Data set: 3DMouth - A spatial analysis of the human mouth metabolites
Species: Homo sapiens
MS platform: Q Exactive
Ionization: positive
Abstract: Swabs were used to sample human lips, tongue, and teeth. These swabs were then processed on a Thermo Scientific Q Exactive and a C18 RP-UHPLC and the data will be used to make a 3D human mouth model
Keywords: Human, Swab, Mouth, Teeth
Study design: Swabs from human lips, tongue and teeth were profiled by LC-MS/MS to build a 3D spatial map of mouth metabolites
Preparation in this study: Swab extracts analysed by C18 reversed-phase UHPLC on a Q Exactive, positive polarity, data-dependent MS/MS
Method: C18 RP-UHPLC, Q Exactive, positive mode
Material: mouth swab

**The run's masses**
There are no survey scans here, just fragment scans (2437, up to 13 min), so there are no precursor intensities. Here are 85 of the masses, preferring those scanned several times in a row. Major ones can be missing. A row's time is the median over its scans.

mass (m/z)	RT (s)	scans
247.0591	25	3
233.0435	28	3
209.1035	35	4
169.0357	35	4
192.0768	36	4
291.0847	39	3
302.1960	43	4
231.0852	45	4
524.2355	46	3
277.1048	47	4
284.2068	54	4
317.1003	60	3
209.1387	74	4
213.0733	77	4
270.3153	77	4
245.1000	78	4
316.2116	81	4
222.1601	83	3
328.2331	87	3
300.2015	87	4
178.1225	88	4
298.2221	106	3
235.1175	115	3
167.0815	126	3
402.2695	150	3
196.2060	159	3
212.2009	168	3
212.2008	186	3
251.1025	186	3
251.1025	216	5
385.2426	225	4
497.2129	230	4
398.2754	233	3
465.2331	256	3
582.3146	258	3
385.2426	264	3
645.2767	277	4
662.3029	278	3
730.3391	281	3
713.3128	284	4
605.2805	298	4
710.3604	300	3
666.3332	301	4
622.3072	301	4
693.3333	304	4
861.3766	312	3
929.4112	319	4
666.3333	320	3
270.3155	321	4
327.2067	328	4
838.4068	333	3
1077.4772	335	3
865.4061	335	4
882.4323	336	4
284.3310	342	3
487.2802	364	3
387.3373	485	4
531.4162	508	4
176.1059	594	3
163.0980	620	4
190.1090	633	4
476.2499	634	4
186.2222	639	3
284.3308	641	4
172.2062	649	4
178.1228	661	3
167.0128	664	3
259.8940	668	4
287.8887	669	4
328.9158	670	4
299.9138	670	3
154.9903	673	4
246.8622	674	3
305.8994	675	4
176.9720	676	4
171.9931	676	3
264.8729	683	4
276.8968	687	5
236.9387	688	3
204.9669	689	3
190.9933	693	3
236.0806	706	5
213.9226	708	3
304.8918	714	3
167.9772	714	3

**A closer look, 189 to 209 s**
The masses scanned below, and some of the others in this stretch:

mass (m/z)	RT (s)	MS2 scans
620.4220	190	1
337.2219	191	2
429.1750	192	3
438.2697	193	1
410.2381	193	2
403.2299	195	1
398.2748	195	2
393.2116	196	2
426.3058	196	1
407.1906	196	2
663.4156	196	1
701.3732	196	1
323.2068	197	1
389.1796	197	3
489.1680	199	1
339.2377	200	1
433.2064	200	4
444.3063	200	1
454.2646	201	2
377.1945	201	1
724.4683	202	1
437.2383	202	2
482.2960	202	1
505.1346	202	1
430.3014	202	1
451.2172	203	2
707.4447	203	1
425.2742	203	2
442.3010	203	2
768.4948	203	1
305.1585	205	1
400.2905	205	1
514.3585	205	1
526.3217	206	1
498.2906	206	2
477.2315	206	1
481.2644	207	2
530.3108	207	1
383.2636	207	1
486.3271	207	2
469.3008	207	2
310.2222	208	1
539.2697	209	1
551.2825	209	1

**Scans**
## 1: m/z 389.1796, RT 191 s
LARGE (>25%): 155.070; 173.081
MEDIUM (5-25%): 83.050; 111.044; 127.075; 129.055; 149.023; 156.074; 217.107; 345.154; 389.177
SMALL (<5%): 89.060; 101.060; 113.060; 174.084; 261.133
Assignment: [M+H]+ of C18H28O9; best candidate, uncertain: 1,4,7,14,17-pentaoxacyclotricosane-8,13,18,23-tetrone, O=C1CCCCC(=O)OCCOC(=O)CCCCC(=O)OCCOCCO1. Confidence 0.65.
Possible structures for C18H28O9 [M+H]+ (probability): 1,4,7,14,17-pentaoxacyclotricosane-8,13,18,23-tetrone, O=C1CCCCC(=O)OCCOC(=O)CCCCC(=O)OCCOCCO1, p=0.65; something else, p=0.35
Assigned peaks: 83.050 C5H7O+; 111.044 C6H7O2+; 127.075 C7H11O2+; 129.055 C6H9O3+; 149.023 C8H5O3+; 217.107 C10H17O5+; 345.154 C16H25O8+ loss of C2H4O; 389.177 C18H29O9+ precursor

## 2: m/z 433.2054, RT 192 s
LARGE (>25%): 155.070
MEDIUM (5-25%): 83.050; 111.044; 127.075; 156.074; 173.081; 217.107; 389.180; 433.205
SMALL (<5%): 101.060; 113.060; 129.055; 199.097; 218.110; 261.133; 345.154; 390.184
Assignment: [M+H]+ of C20H32O10; best candidate, uncertain: 1,4,7,14,17,20-hexaoxacyclohexacosane-8,13,21,26-tetrone, O=C1CCCCC(=O)OCCOCCOC(=O)CCCCC(=O)OCCOCCO1. Confidence 0.67.
Possible structures for C20H32O10 [M+H]+ (probability): 1,4,7,14,17,20-hexaoxacyclohexacosane-8,13,21,26-tetrone, O=C1CCCCC(=O)OCCOCCOC(=O)CCCCC(=O)OCCOCCO1, p=0.67; something else, p=0.33
Assigned peaks: 83.050 C5H7O+; 111.044 C6H7O2+; 127.075 C7H11O2+; 129.055 C6H9O3+; 217.107 C10H17O5+; 389.180 C18H29O9+ loss of C2H4O; 433.205 C20H33O10+ precursor

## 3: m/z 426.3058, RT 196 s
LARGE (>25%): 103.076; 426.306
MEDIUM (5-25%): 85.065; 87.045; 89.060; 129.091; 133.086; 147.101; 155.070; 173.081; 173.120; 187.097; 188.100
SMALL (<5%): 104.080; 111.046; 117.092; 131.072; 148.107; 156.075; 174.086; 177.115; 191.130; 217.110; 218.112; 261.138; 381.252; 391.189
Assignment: Tentative composition C20H44NO8+. Another ion of the same compound would help confirm this. Confidence 0.67.
Assigned peaks: 85.065 C5H9O+; 87.045 C4H7O2+; 89.060 C4H9O2+; 103.076 C5H11O2+; 111.046 C6H7O2+; 117.092 C6H13O2+; 129.091 C7H13O2+; 147.101 C7H15O3+; 187.097 C9H15O4+; 381.252 C18H37O8+ loss of C2H7N; 426.306 C20H44NO8+ precursor

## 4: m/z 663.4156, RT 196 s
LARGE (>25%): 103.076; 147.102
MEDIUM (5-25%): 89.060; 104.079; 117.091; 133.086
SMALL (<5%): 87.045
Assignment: [M+H]+ of C30H62O15; best candidate, uncertain: COCCOCCOCCOCCOCCOCCOCCOCCOCCOCCOCCOCCOCCOCCOC. Confidence 0.61. Likely class: Organooxygen compounds.
Possible structures for C30H62O15 [M+H]+ (probability): COCCOCCOCCOCCOCCOCCOCCOCCOCCOCCOCCOCCOCCOCCOC, p=0.61; something else, p=0.39
Assigned peaks: 89.060 C4H9O2+; 103.076 C5H11O2+; 117.091 C6H13O2+; 147.102 C7H15O3+

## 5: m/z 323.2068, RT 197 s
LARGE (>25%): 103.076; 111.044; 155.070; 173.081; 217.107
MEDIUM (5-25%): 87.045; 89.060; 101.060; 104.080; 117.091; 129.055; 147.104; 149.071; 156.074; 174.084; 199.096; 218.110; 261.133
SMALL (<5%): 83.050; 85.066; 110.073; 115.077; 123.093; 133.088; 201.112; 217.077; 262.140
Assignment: C15H31O7+; most likely C15H30O7 as [M+H]+. No structure assigned. Confidence 0.87.
Assigned peaks: 87.045 C4H7O2+; 89.060 C4H9O2+; 101.060 C5H9O2+; 103.076 C5H11O2+; 111.044 C6H7O2+; 115.077 C6H11O2+; 117.091 C6H13O2+; 129.055 C6H9O3+; 261.133 C12H21O6+

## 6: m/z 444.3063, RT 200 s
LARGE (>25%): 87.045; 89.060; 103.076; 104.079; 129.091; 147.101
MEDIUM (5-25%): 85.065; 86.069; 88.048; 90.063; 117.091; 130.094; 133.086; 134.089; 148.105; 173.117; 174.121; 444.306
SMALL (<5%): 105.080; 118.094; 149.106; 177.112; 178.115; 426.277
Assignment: By mass alone: 89.060 C4H9O2+, 87.045 C4H7O2+. Often a marker: 89.060 (polyethylene glycol unit); isomers are possible. Formula: undetermined. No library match.

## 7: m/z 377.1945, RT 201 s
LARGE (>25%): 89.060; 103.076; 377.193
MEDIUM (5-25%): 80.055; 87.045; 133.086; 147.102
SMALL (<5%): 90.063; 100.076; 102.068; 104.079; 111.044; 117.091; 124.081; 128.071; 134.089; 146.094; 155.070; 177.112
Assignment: C16H34KO7+; most likely C16H34O7 as [M+K]+. No structure assigned. Another ion of the same compound would help confirm this. Confidence 0.82.
Assigned peaks: 87.045 C4H7O2+; 89.060 C4H9O2+; 103.076 C5H11O2+; 147.102 C7H15O3+; 177.112 C8H17O4+; 377.193 C16H34KO7+ precursor

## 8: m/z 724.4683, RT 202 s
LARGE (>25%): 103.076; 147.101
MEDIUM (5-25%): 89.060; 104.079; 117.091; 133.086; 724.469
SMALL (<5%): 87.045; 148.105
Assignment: [M+NH4]+ of C32H66O16; best candidate, uncertain: COCCOCCOCCOCCOCCOCCOCCOCCOCCOCCOCCOCCOCCOCCOCCOC. Confidence 0.67.
Possible structures for C32H66O16 [M+NH4]+ (probability): COCCOCCOCCOCCOCCOCCOCCOCCOCCOCCOCCOCCOCCOCCOCCOC, p=0.67; something else, p=0.33
Assigned peaks: 89.060 C4H9O2+; 103.076 C5H11O2+; 117.091 C6H13O2+; 147.101 C7H15O3+; 724.469 C32H70NO16+ precursor

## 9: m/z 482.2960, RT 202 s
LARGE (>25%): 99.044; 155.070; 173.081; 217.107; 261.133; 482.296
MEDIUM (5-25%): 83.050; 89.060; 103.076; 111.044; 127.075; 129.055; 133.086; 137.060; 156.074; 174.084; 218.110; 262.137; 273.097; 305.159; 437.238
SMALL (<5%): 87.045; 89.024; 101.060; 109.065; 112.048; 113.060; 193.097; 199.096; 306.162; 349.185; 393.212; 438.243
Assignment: Tentative composition C22H44NO10+. Confidence 0.60.
Assigned peaks: 83.050 C5H7O+; 89.060 C4H9O2+; 99.044 C5H7O2+; 101.060 C5H9O2+; 103.076 C5H11O2+; 111.044 C6H7O2+; 127.075 C7H11O2+; 129.055 C6H9O3+; 137.060 C8H9O2+; 199.096 C10H15O4+; 217.107 C10H17O5+; 261.133 C12H21O6+; 305.159 C14H25O7+; 349.185 C16H29O8+; 437.238 C20H37O10+ loss of C2H7N; 482.296 C22H44NO10+ precursor

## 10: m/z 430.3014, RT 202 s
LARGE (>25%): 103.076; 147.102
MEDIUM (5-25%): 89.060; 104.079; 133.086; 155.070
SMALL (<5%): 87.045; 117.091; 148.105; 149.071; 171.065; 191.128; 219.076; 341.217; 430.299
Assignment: Tentative composition C19H44NO9+. Confidence 0.75.
Assigned peaks: 89.060 C4H9O2+; 103.076 C5H11O2+; 147.102 C7H15O3+; 430.299 C19H44NO9+ precursor

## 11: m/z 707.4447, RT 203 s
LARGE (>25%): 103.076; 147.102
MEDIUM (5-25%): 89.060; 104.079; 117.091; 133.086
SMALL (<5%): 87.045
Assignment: Appears at about the same time as scan 8, and the two masses fit one molecule, C32H66O16, as [M+NH4]+ there and [M+H]+ here. That would make the ion C32H67O16+.
Possible structures for C32H66O16 [M+H]+ (probability): COCCOCCOCCOCCOCCOCCOCCOCCOCCOCCOCCOCCOCCOCCOCCOC, p=0.46; something else, p=0.54
Assigned peaks: 89.060 C4H9O2+; 103.076 C5H11O2+; 117.091 C6H13O2+; 147.102 C7H15O3+

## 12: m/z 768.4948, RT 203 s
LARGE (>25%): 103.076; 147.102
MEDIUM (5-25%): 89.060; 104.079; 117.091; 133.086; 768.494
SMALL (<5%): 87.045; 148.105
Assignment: [M+NH4]+ of C34H70O17; best candidate, uncertain: COCCOCCOCCOCCOCCOCCOCCOCCOCCOCCOCCOCCOCCOCCOCCOCCOC. Confidence 0.64. Likely class: Organooxygen compounds.
Possible structures for C34H70O17 [M+NH4]+ (probability): COCCOCCOCCOCCOCCOCCOCCOCCOCCOCCOCCOCCOCCOCCOCCOCCOC, p=0.64; something else, p=0.36
Assigned peaks: 89.060 C4H9O2+; 103.076 C5H11O2+; 117.091 C6H13O2+; 147.102 C7H15O3+; 768.494 C34H74NO17+ precursor

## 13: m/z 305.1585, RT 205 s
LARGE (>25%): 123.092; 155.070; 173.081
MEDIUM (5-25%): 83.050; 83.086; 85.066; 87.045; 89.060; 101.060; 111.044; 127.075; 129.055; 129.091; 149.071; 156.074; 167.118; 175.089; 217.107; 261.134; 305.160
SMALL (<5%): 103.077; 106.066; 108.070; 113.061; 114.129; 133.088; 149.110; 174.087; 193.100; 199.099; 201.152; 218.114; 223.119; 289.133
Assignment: C14H25O7+; most likely C14H24O7 as [M+H]+. No structure assigned. A better scan would help confirm this. Confidence 0.78.
Possible structures (probability): 1,4,7,10,13-pentaoxacyclononadecane-14,19-dione, O=C1CCCCC(=O)OCCOCCOCCOCCO1 as [M+H]+, p=0.30; bis[2-(2-hydroxyethoxy)ethyl] hexanedioate, O=C(CCCCC(=O)OCCOCCO)OCCOCCO as [M+H-H2O]+, p=0.07; something else, p=0.63
Assigned peaks: 83.050 C5H7O+; 83.086 C6H11+; 85.066 C5H9O+; 87.045 C4H7O2+; 89.060 C4H9O2+; 101.060 C5H9O2+; 111.044 C6H7O2+; 113.061 C6H9O2+; 127.075 C7H11O2+; 129.055 C6H9O3+; 129.091 C7H13O2+; 217.107 C10H17O5+ loss of C4H8O2; 223.119 C9H19O6+ loss of C5H6O; 261.134 C12H21O6+ loss of C2H4O; 305.160 C14H25O7+ precursor

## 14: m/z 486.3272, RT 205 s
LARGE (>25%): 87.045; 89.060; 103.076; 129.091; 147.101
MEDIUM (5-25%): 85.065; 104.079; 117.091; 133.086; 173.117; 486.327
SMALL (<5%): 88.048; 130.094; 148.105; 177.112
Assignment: [M+NH4]+ of C22H44O10; best candidate, uncertain: C=CCOCCOCCOCCOCCOCCOCCOCCOCCOCCOC. Confidence 0.61.
Possible structures for C22H44O10 [M+NH4]+ (probability): C=CCOCCOCCOCCOCCOCCOCCOCCOCCOCCOC, p=0.61; something else, p=0.39
Assigned peaks: 85.065 C5H9O+; 87.045 C4H7O2+; 89.060 C4H9O2+; 103.076 C5H11O2+; 117.091 C6H13O2+; 129.091 C7H13O2+; 147.101 C7H15O3+; 173.117 C9H17O3+; 486.327 C22H48NO10+ precursor

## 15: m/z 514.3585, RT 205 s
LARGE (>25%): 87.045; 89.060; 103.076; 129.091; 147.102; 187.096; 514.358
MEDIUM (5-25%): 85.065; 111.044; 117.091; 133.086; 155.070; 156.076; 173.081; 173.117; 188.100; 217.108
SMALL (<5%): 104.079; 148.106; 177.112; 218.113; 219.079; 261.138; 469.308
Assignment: By mass alone: 89.060 C4H9O2+, 87.045 C4H7O2+. Often a marker: 89.060 (polyethylene glycol unit); isomers are possible. Formula: undetermined. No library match.

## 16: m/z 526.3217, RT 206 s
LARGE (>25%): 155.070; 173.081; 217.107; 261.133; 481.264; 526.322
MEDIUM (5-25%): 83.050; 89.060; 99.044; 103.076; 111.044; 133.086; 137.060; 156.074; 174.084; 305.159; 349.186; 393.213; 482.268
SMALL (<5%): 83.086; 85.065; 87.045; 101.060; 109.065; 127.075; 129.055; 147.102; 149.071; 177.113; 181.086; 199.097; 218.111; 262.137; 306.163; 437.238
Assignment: Tentative composition C24H48NO11+. Confidence 0.53.
Assigned peaks: 83.050 C5H7O+; 89.060 C4H9O2+; 99.044 C5H7O2+; 103.076 C5H11O2+; 111.044 C6H7O2+; 129.055 C6H9O3+; 137.060 C8H9O2+; 177.113 C8H17O4+; 199.097 C10H15O4+; 217.107 C10H17O5+; 261.133 C12H21O6+; 305.159 C14H25O7+; 349.186 C16H29O8+; 393.213 C18H33O9+; 437.238 C20H37O10+ loss of C4H11NO; 481.264 C22H41O11+ loss of C2H7N; 526.322 C24H48NO11+ precursor

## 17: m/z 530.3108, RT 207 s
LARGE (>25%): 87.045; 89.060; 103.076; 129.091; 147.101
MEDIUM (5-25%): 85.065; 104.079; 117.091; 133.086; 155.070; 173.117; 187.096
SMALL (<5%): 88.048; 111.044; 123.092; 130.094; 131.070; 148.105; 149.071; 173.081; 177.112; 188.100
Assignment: By mass alone: 89.060 C4H9O2+, 87.045 C4H7O2+. Often a marker: 89.060 (polyethylene glycol unit); isomers are possible. Ranked ion formulas (unconfirmed): C30H44NO7+ 0.24. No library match.

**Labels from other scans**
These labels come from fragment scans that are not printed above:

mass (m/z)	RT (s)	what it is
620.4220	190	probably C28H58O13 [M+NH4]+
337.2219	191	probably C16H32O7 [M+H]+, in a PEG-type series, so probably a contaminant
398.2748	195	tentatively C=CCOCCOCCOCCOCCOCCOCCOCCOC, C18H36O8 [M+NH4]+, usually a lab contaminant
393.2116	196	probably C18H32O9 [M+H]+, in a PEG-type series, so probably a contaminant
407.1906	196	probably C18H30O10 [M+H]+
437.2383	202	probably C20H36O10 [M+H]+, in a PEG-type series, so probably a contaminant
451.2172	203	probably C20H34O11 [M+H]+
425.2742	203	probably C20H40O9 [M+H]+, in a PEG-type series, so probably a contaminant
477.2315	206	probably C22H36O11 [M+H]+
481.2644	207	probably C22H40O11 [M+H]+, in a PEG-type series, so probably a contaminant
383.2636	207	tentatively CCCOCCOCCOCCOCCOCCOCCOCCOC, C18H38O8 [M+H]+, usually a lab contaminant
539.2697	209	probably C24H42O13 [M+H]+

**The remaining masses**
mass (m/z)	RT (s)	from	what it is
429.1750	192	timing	probably [M+Na]+ of the molecule that gives 407.1906 (C18H30O10)
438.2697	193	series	probably an ethoxylated polymer, in a series with steps of C2H4O
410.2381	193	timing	probably [M+NH4]+ of the molecule that gives 393.2116 (C18H32O9), in a PEG-type series, so probably a contaminant
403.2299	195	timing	probably [M+Na]+ of the molecule that gives 398.2748 (tentatively C=CCOCCOCCOCCOCCOCCOCCOCCOC), usually a lab contaminant
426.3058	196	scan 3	tentatively C20H44NO8+, in a PEG-type series, so probably a contaminant
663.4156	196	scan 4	tentatively COCCOCCOCCOCCOCCOCCOCCOCCOCCOCCOCCOCCOCCOCCOC, C30H62O15 [M+H]+, usually a lab contaminant
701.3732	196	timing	probably [M+K]+ of the molecule that gives 663.4156 (C30H62O15), usually a lab contaminant
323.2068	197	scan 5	probably C15H30O7 [M+H]+
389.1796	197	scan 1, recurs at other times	tentatively 1,4,7,14,17-pentaoxacyclotricosane-8,13,18,23-tetrone, C18H28O9 [M+H]+, usually a lab contaminant (perhaps background, or a peak's tail)
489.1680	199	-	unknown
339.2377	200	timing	probably [M+H]+ of the molecule that gives 377.1945 (C16H34O7)
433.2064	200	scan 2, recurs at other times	tentatively 1,4,7,14,17,20-hexaoxacyclohexacosane-8,13,21,26-tetrone, C20H32O10 [M+H]+, usually a lab contaminant (perhaps background, or a peak's tail)
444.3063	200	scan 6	unknown
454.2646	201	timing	probably [M+NH4]+ of the molecule that gives 437.2383 (C20H36O10), in a PEG-type series, so probably a contaminant
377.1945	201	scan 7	probably C16H34O7 [M+K]+
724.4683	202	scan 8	tentatively COCCOCCOCCOCCOCCOCCOCCOCCOCCOCCOCCOCCOCCOCCOCCOC, C32H66O16 [M+NH4]+, usually a lab contaminant
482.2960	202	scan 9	tentatively C22H44NO10+, in a PEG-type series, so probably a contaminant
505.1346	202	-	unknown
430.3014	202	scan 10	tentatively C19H44NO9+, in a PEG-type series, so probably a contaminant
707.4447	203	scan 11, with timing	probably [M+H]+ of the molecule that gives 724.4683 (C32H66O16), usually a lab contaminant
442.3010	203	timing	probably [M+NH4]+ of the molecule that gives 425.2742 (C20H40O9), in a PEG-type series, so probably a contaminant
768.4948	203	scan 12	tentatively COCCOCCOCCOCCOCCOCCOCCOCCOCCOCCOCCOCCOCCOCCOCCOCCOC, C34H70O17 [M+NH4]+, usually a lab contaminant
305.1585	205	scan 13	probably C14H24O7 [M+H]+, in a PEG-type series, so probably a contaminant
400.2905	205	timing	probably [M+NH4]+ of the molecule that gives 383.2636 (tentatively CCCOCCOCCOCCOCCOCCOCCOCCOC), usually a lab contaminant
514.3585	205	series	probably an ethoxylated polymer, in a series with steps of C2H4O
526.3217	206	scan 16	tentatively C24H48NO11+, in a PEG-type series, so probably a contaminant
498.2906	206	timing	probably [M+NH4]+ of the molecule that gives 481.2644 (C22H40O11), in a PEG-type series, so probably a contaminant
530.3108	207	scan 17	unknown
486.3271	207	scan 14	tentatively C=CCOCCOCCOCCOCCOCCOCCOCCOCCOCCOC, C22H44O10 [M+NH4]+, usually a lab contaminant
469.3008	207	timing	probably [M+H]+ of the molecule that gives 486.3271 (tentatively C=CCOCCOCCOCCOCCOCCOCCOCCOCCOCCOC), usually a lab contaminant
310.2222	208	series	probably an ethoxylated polymer, in a series with steps of C2H4O
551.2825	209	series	probably an ethoxylated polymer, in a series with steps of C2H4O

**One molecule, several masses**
- At 195 s, 2 masses probably come from one molecule, tentatively C=CCOCCOCCOCCOCCOCCOCCOCCOC (C18H36O8), usually a lab contaminant: 398.2748 [M+NH4]+ and 403.2299 [M+Na]+.
- At 196 s, 2 masses probably come from one molecule, C18H32O9, in a PEG-type series, so probably a contaminant: 393.2116 [M+H]+ and 410.2381 [M+NH4]+.
- At 196 s, 2 masses probably come from one molecule, C18H30O10: 407.1906 [M+H]+ and 429.1750 [M+Na]+.
- At 196 s, 2 masses probably come from one molecule, tentatively COCCOCCOCCOCCOCCOCCOCCOCCOCCOCCOCCOCCOCCOCCOC (C30H62O15), usually a lab contaminant: 663.4156 [M+H]+ and 701.3732 [M+K]+.
- At 201 s, 2 masses probably come from one molecule, C16H34O7: 377.1945 [M+K]+ and 339.2377 [M+H]+.
- At 202 s, 2 masses probably come from one molecule, tentatively COCCOCCOCCOCCOCCOCCOCCOCCOCCOCCOCCOCCOCCOCCOCCOC (C32H66O16), usually a lab contaminant: 724.4683 [M+NH4]+ and 707.4447 [M+H]+.
- At 202 s, 2 masses probably come from one molecule, C20H36O10, in a PEG-type series, so probably a contaminant: 437.2383 [M+H]+ and 454.2646 [M+NH4]+.
- At 203 s, 2 masses probably come from one molecule, C20H40O9, in a PEG-type series, so probably a contaminant: 425.2742 [M+H]+ and 442.3010 [M+NH4]+.
- At 207 s, 2 masses probably come from one molecule, C22H40O11, in a PEG-type series, so probably a contaminant: 481.2644 [M+H]+ and 498.2906 [M+NH4]+.
- At 207 s, 2 masses probably come from one molecule, tentatively CCCOCCOCCOCCOCCOCCOCCOCCOC (C18H38O8), usually a lab contaminant: 383.2636 [M+H]+ and 400.2905 [M+NH4]+.
- At 207 s, 2 masses probably come from one molecule, tentatively C=CCOCCOCCOCCOCCOCCOCCOCCOCCOCCOC (C22H44O10), usually a lab contaminant: 486.3271 [M+NH4]+ and 469.3008 [M+H]+.